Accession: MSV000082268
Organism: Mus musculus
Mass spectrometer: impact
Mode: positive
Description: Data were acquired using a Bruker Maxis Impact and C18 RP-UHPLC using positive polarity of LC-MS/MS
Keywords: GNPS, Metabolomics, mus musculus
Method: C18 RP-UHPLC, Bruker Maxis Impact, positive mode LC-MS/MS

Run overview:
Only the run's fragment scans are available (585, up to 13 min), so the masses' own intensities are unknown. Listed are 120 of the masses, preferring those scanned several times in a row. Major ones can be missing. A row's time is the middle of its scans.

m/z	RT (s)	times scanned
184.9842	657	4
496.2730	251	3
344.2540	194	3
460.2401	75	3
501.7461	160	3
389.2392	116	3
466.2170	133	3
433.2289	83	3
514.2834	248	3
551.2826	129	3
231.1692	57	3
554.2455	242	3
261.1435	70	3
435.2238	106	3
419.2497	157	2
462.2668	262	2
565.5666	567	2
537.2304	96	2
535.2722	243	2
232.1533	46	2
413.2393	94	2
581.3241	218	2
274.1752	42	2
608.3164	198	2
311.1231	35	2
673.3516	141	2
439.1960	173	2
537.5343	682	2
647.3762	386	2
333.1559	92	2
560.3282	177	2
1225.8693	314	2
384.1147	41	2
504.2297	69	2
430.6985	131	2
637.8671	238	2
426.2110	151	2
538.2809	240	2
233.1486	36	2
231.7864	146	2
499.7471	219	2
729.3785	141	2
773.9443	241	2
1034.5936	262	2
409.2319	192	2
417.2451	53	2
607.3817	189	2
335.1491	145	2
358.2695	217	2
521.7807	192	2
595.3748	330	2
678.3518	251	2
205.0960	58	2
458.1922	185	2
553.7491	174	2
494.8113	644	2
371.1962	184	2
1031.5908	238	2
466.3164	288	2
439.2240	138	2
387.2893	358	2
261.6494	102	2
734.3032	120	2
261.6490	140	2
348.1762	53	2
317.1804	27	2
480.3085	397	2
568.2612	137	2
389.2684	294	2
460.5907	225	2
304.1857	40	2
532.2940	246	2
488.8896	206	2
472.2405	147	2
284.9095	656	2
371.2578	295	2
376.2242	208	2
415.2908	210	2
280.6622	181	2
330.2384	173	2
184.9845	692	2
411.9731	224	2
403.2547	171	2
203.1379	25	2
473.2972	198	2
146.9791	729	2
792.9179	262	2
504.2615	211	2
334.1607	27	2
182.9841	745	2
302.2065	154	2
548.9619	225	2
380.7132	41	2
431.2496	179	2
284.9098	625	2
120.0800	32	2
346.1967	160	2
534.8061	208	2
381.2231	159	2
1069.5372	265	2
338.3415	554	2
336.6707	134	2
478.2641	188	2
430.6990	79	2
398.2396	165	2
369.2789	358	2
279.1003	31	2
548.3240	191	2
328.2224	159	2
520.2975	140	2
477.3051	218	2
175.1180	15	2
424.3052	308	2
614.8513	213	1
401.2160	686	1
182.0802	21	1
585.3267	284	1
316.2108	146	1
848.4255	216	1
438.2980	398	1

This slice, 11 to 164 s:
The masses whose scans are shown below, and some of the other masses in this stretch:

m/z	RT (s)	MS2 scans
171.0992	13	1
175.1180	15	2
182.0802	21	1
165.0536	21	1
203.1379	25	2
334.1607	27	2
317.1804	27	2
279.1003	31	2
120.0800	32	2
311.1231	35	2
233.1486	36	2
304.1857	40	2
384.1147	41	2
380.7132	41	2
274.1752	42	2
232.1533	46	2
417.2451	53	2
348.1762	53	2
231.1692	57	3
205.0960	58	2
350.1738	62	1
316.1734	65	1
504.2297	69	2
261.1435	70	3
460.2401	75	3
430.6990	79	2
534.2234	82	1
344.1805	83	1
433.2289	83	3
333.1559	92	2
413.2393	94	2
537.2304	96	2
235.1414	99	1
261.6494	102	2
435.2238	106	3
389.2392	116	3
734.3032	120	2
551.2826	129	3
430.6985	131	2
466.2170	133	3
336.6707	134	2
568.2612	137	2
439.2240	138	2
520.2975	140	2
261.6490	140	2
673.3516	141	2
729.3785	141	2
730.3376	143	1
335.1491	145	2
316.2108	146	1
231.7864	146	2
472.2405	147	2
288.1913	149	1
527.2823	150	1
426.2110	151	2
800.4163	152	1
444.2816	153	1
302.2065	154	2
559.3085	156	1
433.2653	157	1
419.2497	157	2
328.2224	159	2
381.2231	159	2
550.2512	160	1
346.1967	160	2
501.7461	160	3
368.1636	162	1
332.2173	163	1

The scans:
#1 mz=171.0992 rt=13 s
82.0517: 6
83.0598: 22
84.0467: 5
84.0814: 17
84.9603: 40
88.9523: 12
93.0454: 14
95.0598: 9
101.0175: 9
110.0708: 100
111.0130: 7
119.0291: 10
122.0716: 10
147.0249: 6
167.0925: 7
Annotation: Fragments with one fitting formula: 95.0598 C5H7N2+. No confident formula. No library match.

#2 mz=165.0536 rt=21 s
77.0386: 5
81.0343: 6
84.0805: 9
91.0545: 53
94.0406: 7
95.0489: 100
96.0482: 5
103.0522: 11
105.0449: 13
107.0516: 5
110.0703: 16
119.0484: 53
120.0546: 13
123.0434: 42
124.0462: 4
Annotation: Ion formula probably C9H9O3+. This scan alone may not settle the call. Confidence 0.70.
Peak assignments:
  m/z 123.0434 C7H7O2+ loss of C2H2O
  m/z 119.0484 C8H7O+ loss of CH2O2
  m/z 95.0489 C6H7O+ loss of C3H2O2
  m/z 91.0545 C7H7+ loss of C2H2O3
  m/z 77.0386 C6H5+ loss of C3H4O3

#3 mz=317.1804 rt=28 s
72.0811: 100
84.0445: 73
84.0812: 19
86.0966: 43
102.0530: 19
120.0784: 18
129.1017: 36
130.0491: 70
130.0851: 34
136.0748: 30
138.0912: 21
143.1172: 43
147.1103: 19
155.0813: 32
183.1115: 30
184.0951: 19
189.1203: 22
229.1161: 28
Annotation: [M+H]+ of C13H24N4O5; a weak lead is Gln-Ala-Val, CC(NC(=O)C(N)CCC(N)=O)C(=O)NC(C(=O)O)C(C)C or something close to it. Confidence 0.53.
Peak assignments:
  m/z 229.1161 C10H17N2O4+ loss of C3H8N2O
  m/z 184.0951 C9H14NO3+
  m/z 183.1115 C9H15N2O2+
  m/z 155.0813 C7H11N2O2+
  m/z 143.1172 C7H15N2O+
  m/z 138.0912 C8H12NO+
  m/z 136.0748 C8H10NO+
  m/z 130.0851 C6H12NO2+
  m/z 130.0491 C5H8NO3+
  m/z 86.0966 C5H12N+
  m/z 84.0812 C5H10N+
  m/z 84.0445 C4H6NO+
  m/z 72.0811 C4H10N+

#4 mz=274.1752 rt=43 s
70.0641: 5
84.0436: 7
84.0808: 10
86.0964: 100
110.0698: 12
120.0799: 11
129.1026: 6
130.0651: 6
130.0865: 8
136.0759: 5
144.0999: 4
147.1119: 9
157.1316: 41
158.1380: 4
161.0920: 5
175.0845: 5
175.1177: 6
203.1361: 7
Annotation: Ion formula probably C12H24N3O4+. Another ion of the same compound would help confirm this. Confidence 0.63.
Peak assignments:
  m/z 175.0845 C10H11N2O+
  m/z 161.0920 C6H13N2O3+
  m/z 157.1316 C8H17N2O+
  m/z 147.1119 C6H15N2O2+
  m/z 130.0651 C9H8N+
  m/z 110.0698 C5H8N3+
  m/z 86.0964 C5H12N+
  m/z 84.0808 C5H10N+
  m/z 84.0436 C4H6NO+
  m/z 70.0641 C4H8N+

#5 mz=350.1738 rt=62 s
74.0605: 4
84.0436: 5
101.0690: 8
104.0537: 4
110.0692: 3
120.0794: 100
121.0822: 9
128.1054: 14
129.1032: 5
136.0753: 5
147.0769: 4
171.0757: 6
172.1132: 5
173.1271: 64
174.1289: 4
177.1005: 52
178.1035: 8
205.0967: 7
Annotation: Ion C14H28N3O5S+, likely [M+H]+ of C14H27N3O5S; structure open. Confidence 0.88.
Peak assignments:
  m/z 205.0967 C11H13N2O2+
  m/z 177.1005 C10H13N2O+
  m/z 173.1271 C8H17N2O2+
  m/z 171.0757 C7H11N2O3+
  m/z 136.0753 C8H10NO+
  m/z 128.1054 C7H14NO+
  m/z 84.0436 C4H6NO+
  m/z 74.0605 C3H8NO+

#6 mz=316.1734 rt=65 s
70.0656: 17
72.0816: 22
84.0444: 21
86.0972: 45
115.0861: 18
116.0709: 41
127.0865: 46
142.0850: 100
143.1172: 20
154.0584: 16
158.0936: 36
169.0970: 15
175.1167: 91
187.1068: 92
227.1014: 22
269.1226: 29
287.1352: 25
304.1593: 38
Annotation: Fragments with one fitting formula: 143.1172 C7H15N2O+, 127.0865 C6H11N2O+, 115.0861 C5H11N2O+, 84.0444 C4H6NO+. Commonly read as 84.0444 (glutamate or glutamine fragment), though other structures fit. No confident formula. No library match.

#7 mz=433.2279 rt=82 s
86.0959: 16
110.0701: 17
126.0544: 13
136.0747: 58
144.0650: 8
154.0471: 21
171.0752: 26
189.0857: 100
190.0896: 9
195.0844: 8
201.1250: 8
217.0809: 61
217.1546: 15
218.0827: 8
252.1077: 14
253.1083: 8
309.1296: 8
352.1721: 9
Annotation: Ion C18H33N4O8+, likely [M+H]+ of C18H32N4O8; structure open. Confidence 0.82.
Peak assignments:
  m/z 252.1077 C12H16N2O4+•
  m/z 217.0809 C8H13N2O5+
  m/z 195.0844 C7H15O6+
  m/z 189.0857 C7H13N2O4+
  m/z 171.0752 C7H11N2O3+
  m/z 144.0650 C6H10NO3+
  m/z 136.0747 C8H10NO+
  m/z 126.0544 C6H8NO2+
  m/z 110.0701 C5H8N3+
  m/z 86.0959 C5H12N+
Structure candidates for C18H32N4O8 [M+H]+, most likely first:
  CC(C)C(NC(=O)C(NC(=O)C(CCC(=O)O)NC(=O)C(N)CO)C(C)C)C(=O)O (in silico): 11%
  CC(C)C(NC(=O)C(NC(=O)C(NC(=O)C(N)CC(=O)O)C(C)O)C(C)C)C(=O)O (in silico): 3%
  none of these: 86%

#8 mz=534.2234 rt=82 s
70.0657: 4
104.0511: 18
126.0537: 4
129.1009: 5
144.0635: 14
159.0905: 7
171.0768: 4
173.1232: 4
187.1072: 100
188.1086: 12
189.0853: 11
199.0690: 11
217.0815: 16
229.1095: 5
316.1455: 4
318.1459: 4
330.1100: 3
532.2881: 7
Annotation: Ion C21H36N5O9S+, likely [M+H]+ of C21H35N5O9S; structure open. Confidence 0.72.
Peak assignments:
  m/z 318.1459 C13H24N3O4S+
  m/z 229.1095 C9H17N4OS+
  m/z 217.0815 C8H13N2O5+
  m/z 199.0690 C6H9N5O3+•
  m/z 189.0853 C7H13N2O4+
  m/z 187.1072 C8H15N2O3+
  m/z 159.0905 C10H11N2+
  m/z 126.0537 C6H8NO2+

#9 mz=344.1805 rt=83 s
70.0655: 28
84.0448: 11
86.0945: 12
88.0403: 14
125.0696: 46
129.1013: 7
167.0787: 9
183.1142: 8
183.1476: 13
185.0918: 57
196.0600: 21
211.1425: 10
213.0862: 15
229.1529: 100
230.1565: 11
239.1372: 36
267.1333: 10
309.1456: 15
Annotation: [M+H]+ of C15H25N3O6; a weak lead is Asp-Pro-Ile, CCC(C)C(NC(=O)C1CCCN1C(=O)C(N)CC(=O)O)C(=O)O or something close to it. Confidence 0.51.
Peak assignments:
  m/z 267.1333 C13H19N2O4+ loss of C2H7NO2
  m/z 239.1372 C12H19N2O3+
  m/z 229.1529 C11H21N2O3+
  m/z 213.0862 C9H13N2O4+
  m/z 211.1425 C11H19N2O2+
  m/z 196.0600 C9H10NO4+
  m/z 185.0918 C8H13N2O3+
  m/z 183.1476 C10H19N2O+
  m/z 125.0696 C6H9N2O+
  m/z 84.0448 C4H6NO+
  m/z 70.0655 C4H8N+
Structure candidates for C15H25N3O6 [M+H]+, most likely first:
  Asp-Pro-Ile, CCC(C)C(NC(=O)C1CCCN1C(=O)C(N)CC(=O)O)C(=O)O: 17%
  Asp-Pro-Leu, CC(C)CC(NC(=O)C1CCCN1C(=O)C(N)CC(=O)O)C(=O)O: 12%
  none of these: 71%

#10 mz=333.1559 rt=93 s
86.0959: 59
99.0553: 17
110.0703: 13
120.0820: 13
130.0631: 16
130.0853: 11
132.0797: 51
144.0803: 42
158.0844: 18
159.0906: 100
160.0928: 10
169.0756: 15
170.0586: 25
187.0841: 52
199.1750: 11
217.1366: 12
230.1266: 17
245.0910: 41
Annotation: [M+H]+ of C16H20N4O4; probably CC(N)C(=O)NC(Cc1c[nH]c2ccccc12)C(=O)NCC(=O)O or a near isomer. Confidence 0.77.
Peak assignments:
  m/z 245.0910 C13H13N2O3+ loss of C3H8N2O
  m/z 230.1266 C13H16N3O+
  m/z 170.0586 C11H8NO+
  m/z 169.0756 C11H9N2+
  m/z 159.0906 C10H11N2+
  m/z 144.0803 C10H10N+
  m/z 132.0797 C9H10N+
  m/z 130.0853 C6H12NO2+
  m/z 110.0703 C5H8N3+
  m/z 99.0553 C4H7N2O+
  m/z 86.0959 C5H12N+

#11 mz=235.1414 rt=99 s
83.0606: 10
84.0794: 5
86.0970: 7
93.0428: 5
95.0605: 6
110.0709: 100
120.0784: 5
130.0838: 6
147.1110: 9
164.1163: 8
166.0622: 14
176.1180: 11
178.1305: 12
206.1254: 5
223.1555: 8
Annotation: Fragments with one fitting formula: 95.0605 C5H7N2+, 83.0606 C4H7N2+. No confident formula. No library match.

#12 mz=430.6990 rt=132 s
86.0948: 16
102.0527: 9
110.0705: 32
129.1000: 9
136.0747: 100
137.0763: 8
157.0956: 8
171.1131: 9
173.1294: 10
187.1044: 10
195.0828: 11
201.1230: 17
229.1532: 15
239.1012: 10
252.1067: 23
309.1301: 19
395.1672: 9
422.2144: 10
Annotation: Fragments with one fitting formula: 136.0747 C8H10NO+, 110.0705 C5H8N3+. Commonly read as 136.0747 (tyrosine immonium), 110.0705 (histidine immonium), though other structures fit. No confident formula. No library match.

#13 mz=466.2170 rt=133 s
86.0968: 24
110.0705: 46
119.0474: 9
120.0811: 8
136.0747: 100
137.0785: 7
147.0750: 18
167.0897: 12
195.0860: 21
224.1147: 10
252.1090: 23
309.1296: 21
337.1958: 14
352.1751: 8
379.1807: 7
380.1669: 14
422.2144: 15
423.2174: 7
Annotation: Fragments with one fitting formula: 147.0750 C5H11N2O3+, 136.0747 C8H10NO+, 110.0705 C5H8N3+. Commonly read as 136.0747 (tyrosine immonium), 110.0705 (histidine immonium), though other structures fit. No confident formula. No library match.

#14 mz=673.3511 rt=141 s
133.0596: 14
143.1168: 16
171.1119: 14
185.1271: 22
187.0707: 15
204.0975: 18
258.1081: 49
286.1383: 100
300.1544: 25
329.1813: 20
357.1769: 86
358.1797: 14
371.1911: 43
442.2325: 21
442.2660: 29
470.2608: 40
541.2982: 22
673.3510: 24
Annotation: Ion C28H49N8O11+, likely [M+H]+ of C28H48N8O11; structure open. Confidence 0.88.
Peak assignments:
  m/z 673.3510 precursor
  m/z 371.1911 C16H27N4O6+
  m/z 185.1271 C9H17N2O2+
  m/z 171.1119 C8H15N2O2+
  m/z 143.1168 C7H15N2O+
  m/z 133.0596 C4H9N2O3+

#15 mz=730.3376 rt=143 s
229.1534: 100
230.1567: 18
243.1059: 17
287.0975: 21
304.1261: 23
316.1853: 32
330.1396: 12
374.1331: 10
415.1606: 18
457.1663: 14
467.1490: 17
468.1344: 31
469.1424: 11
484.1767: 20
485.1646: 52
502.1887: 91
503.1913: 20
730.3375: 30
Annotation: Ranked ion formulas (unconfirmed): C33H52N3O15+ 0.19. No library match.

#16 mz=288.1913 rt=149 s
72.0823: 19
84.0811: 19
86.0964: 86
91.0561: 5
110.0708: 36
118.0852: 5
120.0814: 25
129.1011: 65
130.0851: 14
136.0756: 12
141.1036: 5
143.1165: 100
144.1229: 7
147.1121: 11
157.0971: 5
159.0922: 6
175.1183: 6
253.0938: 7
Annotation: Ion C13H26N3O4+, likely [M+H]+ of C13H25N3O4; structure open. Confidence 0.97.
Peak assignments:
  m/z 157.0971 C7H13N2O2+
  m/z 147.1121 C6H15N2O2+
  m/z 143.1165 C7H15N2O+
  m/z 136.0756 C8H10NO+
  m/z 130.0851 C6H12NO2+
  m/z 118.0852 C5H12NO2+
  m/z 110.0708 C5H8N3+
  m/z 86.0964 C5H12N+
  m/z 84.0811 C5H10N+
Structure candidates for C13H25N3O4 [M+H]+, most likely first:
  Gly-Ile-Val, CCC(C)C(NC(=O)CN)C(=O)NC(C(=O)O)C(C)C: 8%
  Gly-Leu-Val, CC(C)CC(NC(=O)CN)C(=O)NC(C(=O)O)C(C)C: 5%
  Leu-Gly-Val, CC(C)CC(N)C(=O)NCC(=O)NC(C(=O)O)C(C)C: 4%
  none of these: 83%

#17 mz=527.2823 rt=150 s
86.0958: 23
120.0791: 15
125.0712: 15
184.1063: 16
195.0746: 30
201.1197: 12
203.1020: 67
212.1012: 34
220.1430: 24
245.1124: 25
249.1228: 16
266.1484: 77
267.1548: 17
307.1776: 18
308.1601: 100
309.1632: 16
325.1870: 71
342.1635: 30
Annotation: Ion C23H39N6O8+, likely [M+H]+ of C23H38N6O8; structure open. Confidence 0.91.
Peak assignments:
  m/z 342.1635 C15H24N3O6+
  m/z 325.1870 C17H27NO5+•
  m/z 308.1601 C17H24O5+•
  m/z 307.1776 C20H23N2O+
  m/z 267.1548 C11H19N6O2+
  m/z 266.1484 C13H20N3O3+
  m/z 249.1228 C13H17N2O3+
  m/z 220.1430 C12H18N3O+
  m/z 212.1012 C9H14N3O3+
  m/z 195.0746 C9H11N2O3+
  m/z 184.1063 C8H14N3O2+
  m/z 86.0958 C5H12N+
Structure candidates for C23H38N6O8 [M+H]+, most likely first:
  CC(C)CC(NC(=O)C1CCCN1C(=O)C(N)CC(N)=O)C(=O)N1CCCC1C(=O)NC(CO)C(=O)O (in silico): 7%
  CCC(C)C(NC(=O)C1CCCN1C(=O)C(N)CC(N)=O)C(=O)N1CCCC1C(=O)NC(CO)C(=O)O (in silico): 4%
  none of these: 89%

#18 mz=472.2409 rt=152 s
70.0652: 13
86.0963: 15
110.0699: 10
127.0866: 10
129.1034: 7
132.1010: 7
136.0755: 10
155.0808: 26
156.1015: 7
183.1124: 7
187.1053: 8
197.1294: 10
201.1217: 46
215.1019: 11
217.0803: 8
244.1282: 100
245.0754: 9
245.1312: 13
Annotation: Ion C20H34N5O8+, likely [M+H]+ of C20H33N5O8; structure open. Confidence 0.92.
Peak assignments:
  m/z 245.0754 C9H13N2O6+
  m/z 244.1282 C10H18N3O4+
  m/z 217.0803 C8H13N2O5+
  m/z 215.1019 C9H15N2O4+
  m/z 201.1217 C9H17N2O3+
  m/z 183.1124 C9H15N2O2+
  m/z 156.1015 C8H14NO2+
  m/z 155.0808 C7H11N2O2+
  m/z 136.0755 C8H10NO+
  m/z 132.1010 C6H14NO2+
  m/z 127.0866 C6H11N2O+
  m/z 110.0699 C5H8N3+
  m/z 86.0963 C5H12N+
  m/z 70.0652 C4H8N+

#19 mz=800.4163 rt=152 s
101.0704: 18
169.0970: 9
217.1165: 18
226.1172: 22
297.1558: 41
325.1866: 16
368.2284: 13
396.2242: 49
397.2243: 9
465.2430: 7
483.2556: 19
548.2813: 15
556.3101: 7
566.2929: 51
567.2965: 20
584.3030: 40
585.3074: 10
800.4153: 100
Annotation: Fragments with one fitting formula: 101.0704 C4H9N2O+. No confident formula. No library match.

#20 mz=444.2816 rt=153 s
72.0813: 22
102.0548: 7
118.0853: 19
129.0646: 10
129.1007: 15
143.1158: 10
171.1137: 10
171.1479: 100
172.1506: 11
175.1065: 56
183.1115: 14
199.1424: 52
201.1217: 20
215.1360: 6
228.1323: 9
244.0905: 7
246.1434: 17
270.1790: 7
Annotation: Ion C20H38N5O6+, likely [M+H]+ of C20H37N5O6; structure open. Confidence 0.94.
Peak assignments:
  m/z 270.1790 C13H24N3O3+
  m/z 246.1434 C10H20N3O4+
  m/z 244.0905 C9H14N3O5+
  m/z 228.1323 C10H18N3O3+
  m/z 201.1217 C9H17N2O3+
  m/z 199.1424 C10H19N2O2+
  m/z 183.1115 C9H15N2O2+
  m/z 175.1065 C7H15N2O3+
  m/z 171.1479 C9H19N2O+
  m/z 129.0646 C5H9N2O2+
  m/z 118.0853 C5H12NO2+
  m/z 102.0548 C4H8NO2+
Structure candidates for C20H37N5O6 [M+H]+, most likely first:
  CC(NC(=O)C(NC(=O)C(N)C(C)C)C(C)C)C(=O)NCC(=O)NC(C(=O)O)C(C)C (in silico): 21%
  none of these: 79%

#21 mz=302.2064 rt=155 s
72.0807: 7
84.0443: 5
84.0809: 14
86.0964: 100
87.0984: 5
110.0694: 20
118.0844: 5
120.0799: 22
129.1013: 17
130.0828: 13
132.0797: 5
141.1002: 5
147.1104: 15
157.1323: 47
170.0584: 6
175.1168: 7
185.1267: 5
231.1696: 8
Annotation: Ion C14H28N3O4+, likely [M+H]+ of C14H27N3O4; structure open. Confidence 0.90.
Peak assignments:
  m/z 231.1696 C11H23N2O3+ loss of C3H5NO
  m/z 185.1267 C9H17N2O2+
  m/z 157.1323 C8H17N2O+
  m/z 132.0797 C9H10N+
  m/z 86.0964 C5H12N+
  m/z 84.0809 C5H10N+
  m/z 84.0443 C4H6NO+
  m/z 72.0807 C4H10N+
Structure candidates for C14H27N3O4 [M+H]+, most likely first:
  Ala-Ile-Val, CCC(C)C(NC(=O)C(C)N)C(=O)NC(C(=O)O)C(C)C: 7%
  Ala-Val-Ile, CCC(C)C(NC(=O)C(NC(=O)C(C)N)C(C)C)C(=O)O: 7%
  none of these: 86%

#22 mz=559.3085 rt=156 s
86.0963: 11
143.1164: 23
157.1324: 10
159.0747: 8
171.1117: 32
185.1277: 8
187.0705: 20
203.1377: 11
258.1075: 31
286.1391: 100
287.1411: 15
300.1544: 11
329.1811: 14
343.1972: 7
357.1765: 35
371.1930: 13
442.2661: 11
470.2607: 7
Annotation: Ion C24H43N6O9+, likely [M+H]+ of C24H42N6O9; structure open. Confidence 0.96. Likely class: Carboxylic acids and derivatives.
Peak assignments:
  m/z 371.1930 C21H27N2O4+
  m/z 357.1765 C17H27NO7+•
  m/z 300.1544 C13H22N3O5+
  m/z 258.1075 C10H16N3O5+
  m/z 203.1377 C9H19N2O3+
  m/z 185.1277 C9H17N2O2+
  m/z 171.1117 C8H15N2O2+
  m/z 159.0747 C6H11N2O3+
  m/z 157.1324 C8H17N2O+
  m/z 143.1164 C7H15N2O+
  m/z 86.0963 C5H12N+

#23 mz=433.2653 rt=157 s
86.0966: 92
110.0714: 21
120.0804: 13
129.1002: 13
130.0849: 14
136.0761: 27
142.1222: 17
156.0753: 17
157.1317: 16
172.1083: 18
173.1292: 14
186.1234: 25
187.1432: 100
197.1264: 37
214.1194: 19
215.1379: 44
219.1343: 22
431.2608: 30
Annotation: Ion C19H37N4O7+, likely [M+H]+ of C19H36N4O7; structure open. Confidence 0.90.
Peak assignments:
  m/z 219.1343 C12H17N3O+•
  m/z 215.1379 C10H19N2O3+
  m/z 197.1264 C10H17N2O2+
  m/z 187.1432 C9H19N2O2+
  m/z 186.1234 C8H16N3O2+
  m/z 157.1317 C8H17N2O+
  m/z 156.0753 C6H10N3O2+
  m/z 142.1222 C8H16NO+
  m/z 130.0849 C6H12NO2+
  m/z 110.0714 C5H8N3+
  m/z 86.0966 C5H12N+

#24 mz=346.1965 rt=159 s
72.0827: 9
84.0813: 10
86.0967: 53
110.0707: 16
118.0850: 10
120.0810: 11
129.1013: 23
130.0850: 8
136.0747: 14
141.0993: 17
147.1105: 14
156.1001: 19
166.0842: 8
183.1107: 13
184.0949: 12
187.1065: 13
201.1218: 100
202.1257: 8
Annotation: Ion C15H28N3O6+, likely [M+H]+ of C15H27N3O6; structure open. This scan alone may not settle the call. Confidence 0.86.
Peak assignments:
  m/z 201.1218 C9H17N2O3+
  m/z 187.1065 C8H15N2O3+
  m/z 184.0949 C9H14NO3+
  m/z 183.1107 C9H15N2O2+
  m/z 166.0842 C9H12NO2+
  m/z 156.1001 C8H14NO2+
  m/z 136.0747 C8H10NO+
  m/z 130.0850 C6H12NO2+
  m/z 118.0850 C5H12NO2+
  m/z 110.0707 C5H8N3+
  m/z 86.0967 C5H12N+

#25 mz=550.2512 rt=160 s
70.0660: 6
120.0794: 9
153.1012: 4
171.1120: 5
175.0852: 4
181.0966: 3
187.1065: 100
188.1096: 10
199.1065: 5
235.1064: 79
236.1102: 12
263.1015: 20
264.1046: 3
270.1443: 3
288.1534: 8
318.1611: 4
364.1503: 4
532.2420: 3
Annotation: Ion C25H36N5O9+, likely [M+H]+ of C25H35N5O9; structure open. Confidence 0.98.
Peak assignments:
  m/z 364.1503 C22H22NO4+
  m/z 318.1611 C8H24N5O8+
  m/z 288.1534 C12H22N3O5+
  m/z 263.1015 C13H15N2O4+
  m/z 235.1064 C12H15N2O3+
  m/z 199.1065 C9H15N2O3+
  m/z 187.1065 C8H15N2O3+
  m/z 171.1120 C8H15N2O2+
Structure candidates for C25H35N5O9 [M+H]+, most likely first:
  CC(NC(=O)C1CCCN1C(=O)C(NC(=O)C(Cc1ccccc1)NC(=O)C(N)CC(=O)O)C(C)O)C(=O)O (in silico): 21%
  none of these: 79%

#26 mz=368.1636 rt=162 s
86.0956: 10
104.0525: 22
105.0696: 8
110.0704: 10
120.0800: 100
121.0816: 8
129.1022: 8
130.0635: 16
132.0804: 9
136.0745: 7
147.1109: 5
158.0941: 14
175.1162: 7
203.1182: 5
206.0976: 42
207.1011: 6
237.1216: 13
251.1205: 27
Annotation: Ion C17H26N3O4S+, likely [M+H]+ of C17H25N3O4S; structure open. Confidence 0.99.
Peak assignments:
  m/z 251.1205 C13H19N2OS+
  m/z 237.1216 C12H17N2O3+
  m/z 206.0976 C12H16NS+
  m/z 136.0745 C8H10NO+
  m/z 132.0804 C9H10N+
  m/z 130.0635 C9H8N+
  m/z 110.0704 C5H8N3+
  m/z 105.0696 C8H9+
  m/z 104.0525 C4H10NS+
  m/z 86.0956 C5H12N+
Structure candidates for C17H25N3O4S [M+H]+, most likely first:
  Met-Phe-Ala, CSCCC(N)C(=O)NC(Cc1ccccc1)C(=O)NC(C)C(=O)O: 47%
  none of these: 53%

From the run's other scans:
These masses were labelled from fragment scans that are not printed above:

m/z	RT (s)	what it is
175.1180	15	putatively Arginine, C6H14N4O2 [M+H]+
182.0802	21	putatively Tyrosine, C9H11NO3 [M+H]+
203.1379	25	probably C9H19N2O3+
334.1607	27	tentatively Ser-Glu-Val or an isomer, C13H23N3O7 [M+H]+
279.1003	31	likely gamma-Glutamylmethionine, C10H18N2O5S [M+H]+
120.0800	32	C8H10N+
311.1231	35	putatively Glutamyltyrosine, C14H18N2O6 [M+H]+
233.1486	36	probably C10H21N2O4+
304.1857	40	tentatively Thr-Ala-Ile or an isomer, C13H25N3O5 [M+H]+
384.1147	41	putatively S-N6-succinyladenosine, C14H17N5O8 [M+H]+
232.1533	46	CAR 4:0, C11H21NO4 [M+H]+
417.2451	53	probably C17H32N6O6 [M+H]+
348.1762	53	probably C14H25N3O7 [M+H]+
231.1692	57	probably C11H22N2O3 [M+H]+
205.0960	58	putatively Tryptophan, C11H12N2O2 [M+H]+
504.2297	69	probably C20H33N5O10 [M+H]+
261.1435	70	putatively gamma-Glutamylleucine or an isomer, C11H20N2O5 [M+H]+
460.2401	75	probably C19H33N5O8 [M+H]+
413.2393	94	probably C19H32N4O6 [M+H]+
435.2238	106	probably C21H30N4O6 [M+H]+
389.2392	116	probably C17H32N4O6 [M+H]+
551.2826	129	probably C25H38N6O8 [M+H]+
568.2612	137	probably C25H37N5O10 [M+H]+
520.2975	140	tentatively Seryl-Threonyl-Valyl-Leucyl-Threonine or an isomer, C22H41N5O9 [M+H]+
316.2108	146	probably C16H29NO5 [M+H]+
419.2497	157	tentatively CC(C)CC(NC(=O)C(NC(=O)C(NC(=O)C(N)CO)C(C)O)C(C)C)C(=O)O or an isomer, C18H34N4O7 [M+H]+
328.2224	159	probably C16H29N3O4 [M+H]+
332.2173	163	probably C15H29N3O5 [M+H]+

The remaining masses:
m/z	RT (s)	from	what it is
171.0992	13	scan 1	unassigned
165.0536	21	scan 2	tentatively C9H9O3+
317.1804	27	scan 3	tentatively Gln-Ala-Val or an isomer, C13H24N4O5 [M+H]+
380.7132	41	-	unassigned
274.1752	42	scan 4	tentatively C12H24N3O4+
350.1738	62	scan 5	probably C14H27N3O5S [M+H]+
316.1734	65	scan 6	unassigned
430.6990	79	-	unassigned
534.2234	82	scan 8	probably C21H35N5O9S [M+H]+
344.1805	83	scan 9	tentatively Asp-Pro-Ile or an isomer, C15H25N3O6 [M+H]+
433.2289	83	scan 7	probably C18H32N4O8 [M+H]+
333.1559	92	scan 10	likely CC(N)C(=O)NC(Cc1c[nH]c2ccccc12)C(=O)NCC(=O)O or an isomer, C16H20N4O4 [M+H]+
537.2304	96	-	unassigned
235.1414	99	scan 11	unassigned
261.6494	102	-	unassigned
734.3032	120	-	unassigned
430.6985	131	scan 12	unassigned
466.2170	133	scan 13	unassigned
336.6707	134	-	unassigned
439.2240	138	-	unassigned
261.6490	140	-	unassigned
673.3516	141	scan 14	probably C28H48N8O11 [M+H]+
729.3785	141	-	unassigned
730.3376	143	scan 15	unassigned
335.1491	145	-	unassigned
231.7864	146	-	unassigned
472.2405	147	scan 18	probably C20H33N5O8 [M+H]+
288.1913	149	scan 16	probably C13H25N3O4 [M+H]+
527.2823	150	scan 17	probably C23H38N6O8 [M+H]+
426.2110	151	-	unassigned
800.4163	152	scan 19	unassigned
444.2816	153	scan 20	probably C20H37N5O6 [M+H]+
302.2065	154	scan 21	probably C14H27N3O4 [M+H]+
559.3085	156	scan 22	probably C24H42N6O9 [M+H]+
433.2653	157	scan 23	probably C19H36N4O7 [M+H]+
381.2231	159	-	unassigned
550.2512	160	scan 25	probably C25H35N5O9 [M+H]+
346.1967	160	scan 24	probably C15H27N3O6 [M+H]+
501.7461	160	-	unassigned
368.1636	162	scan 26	probably C17H25N3O4S [M+H]+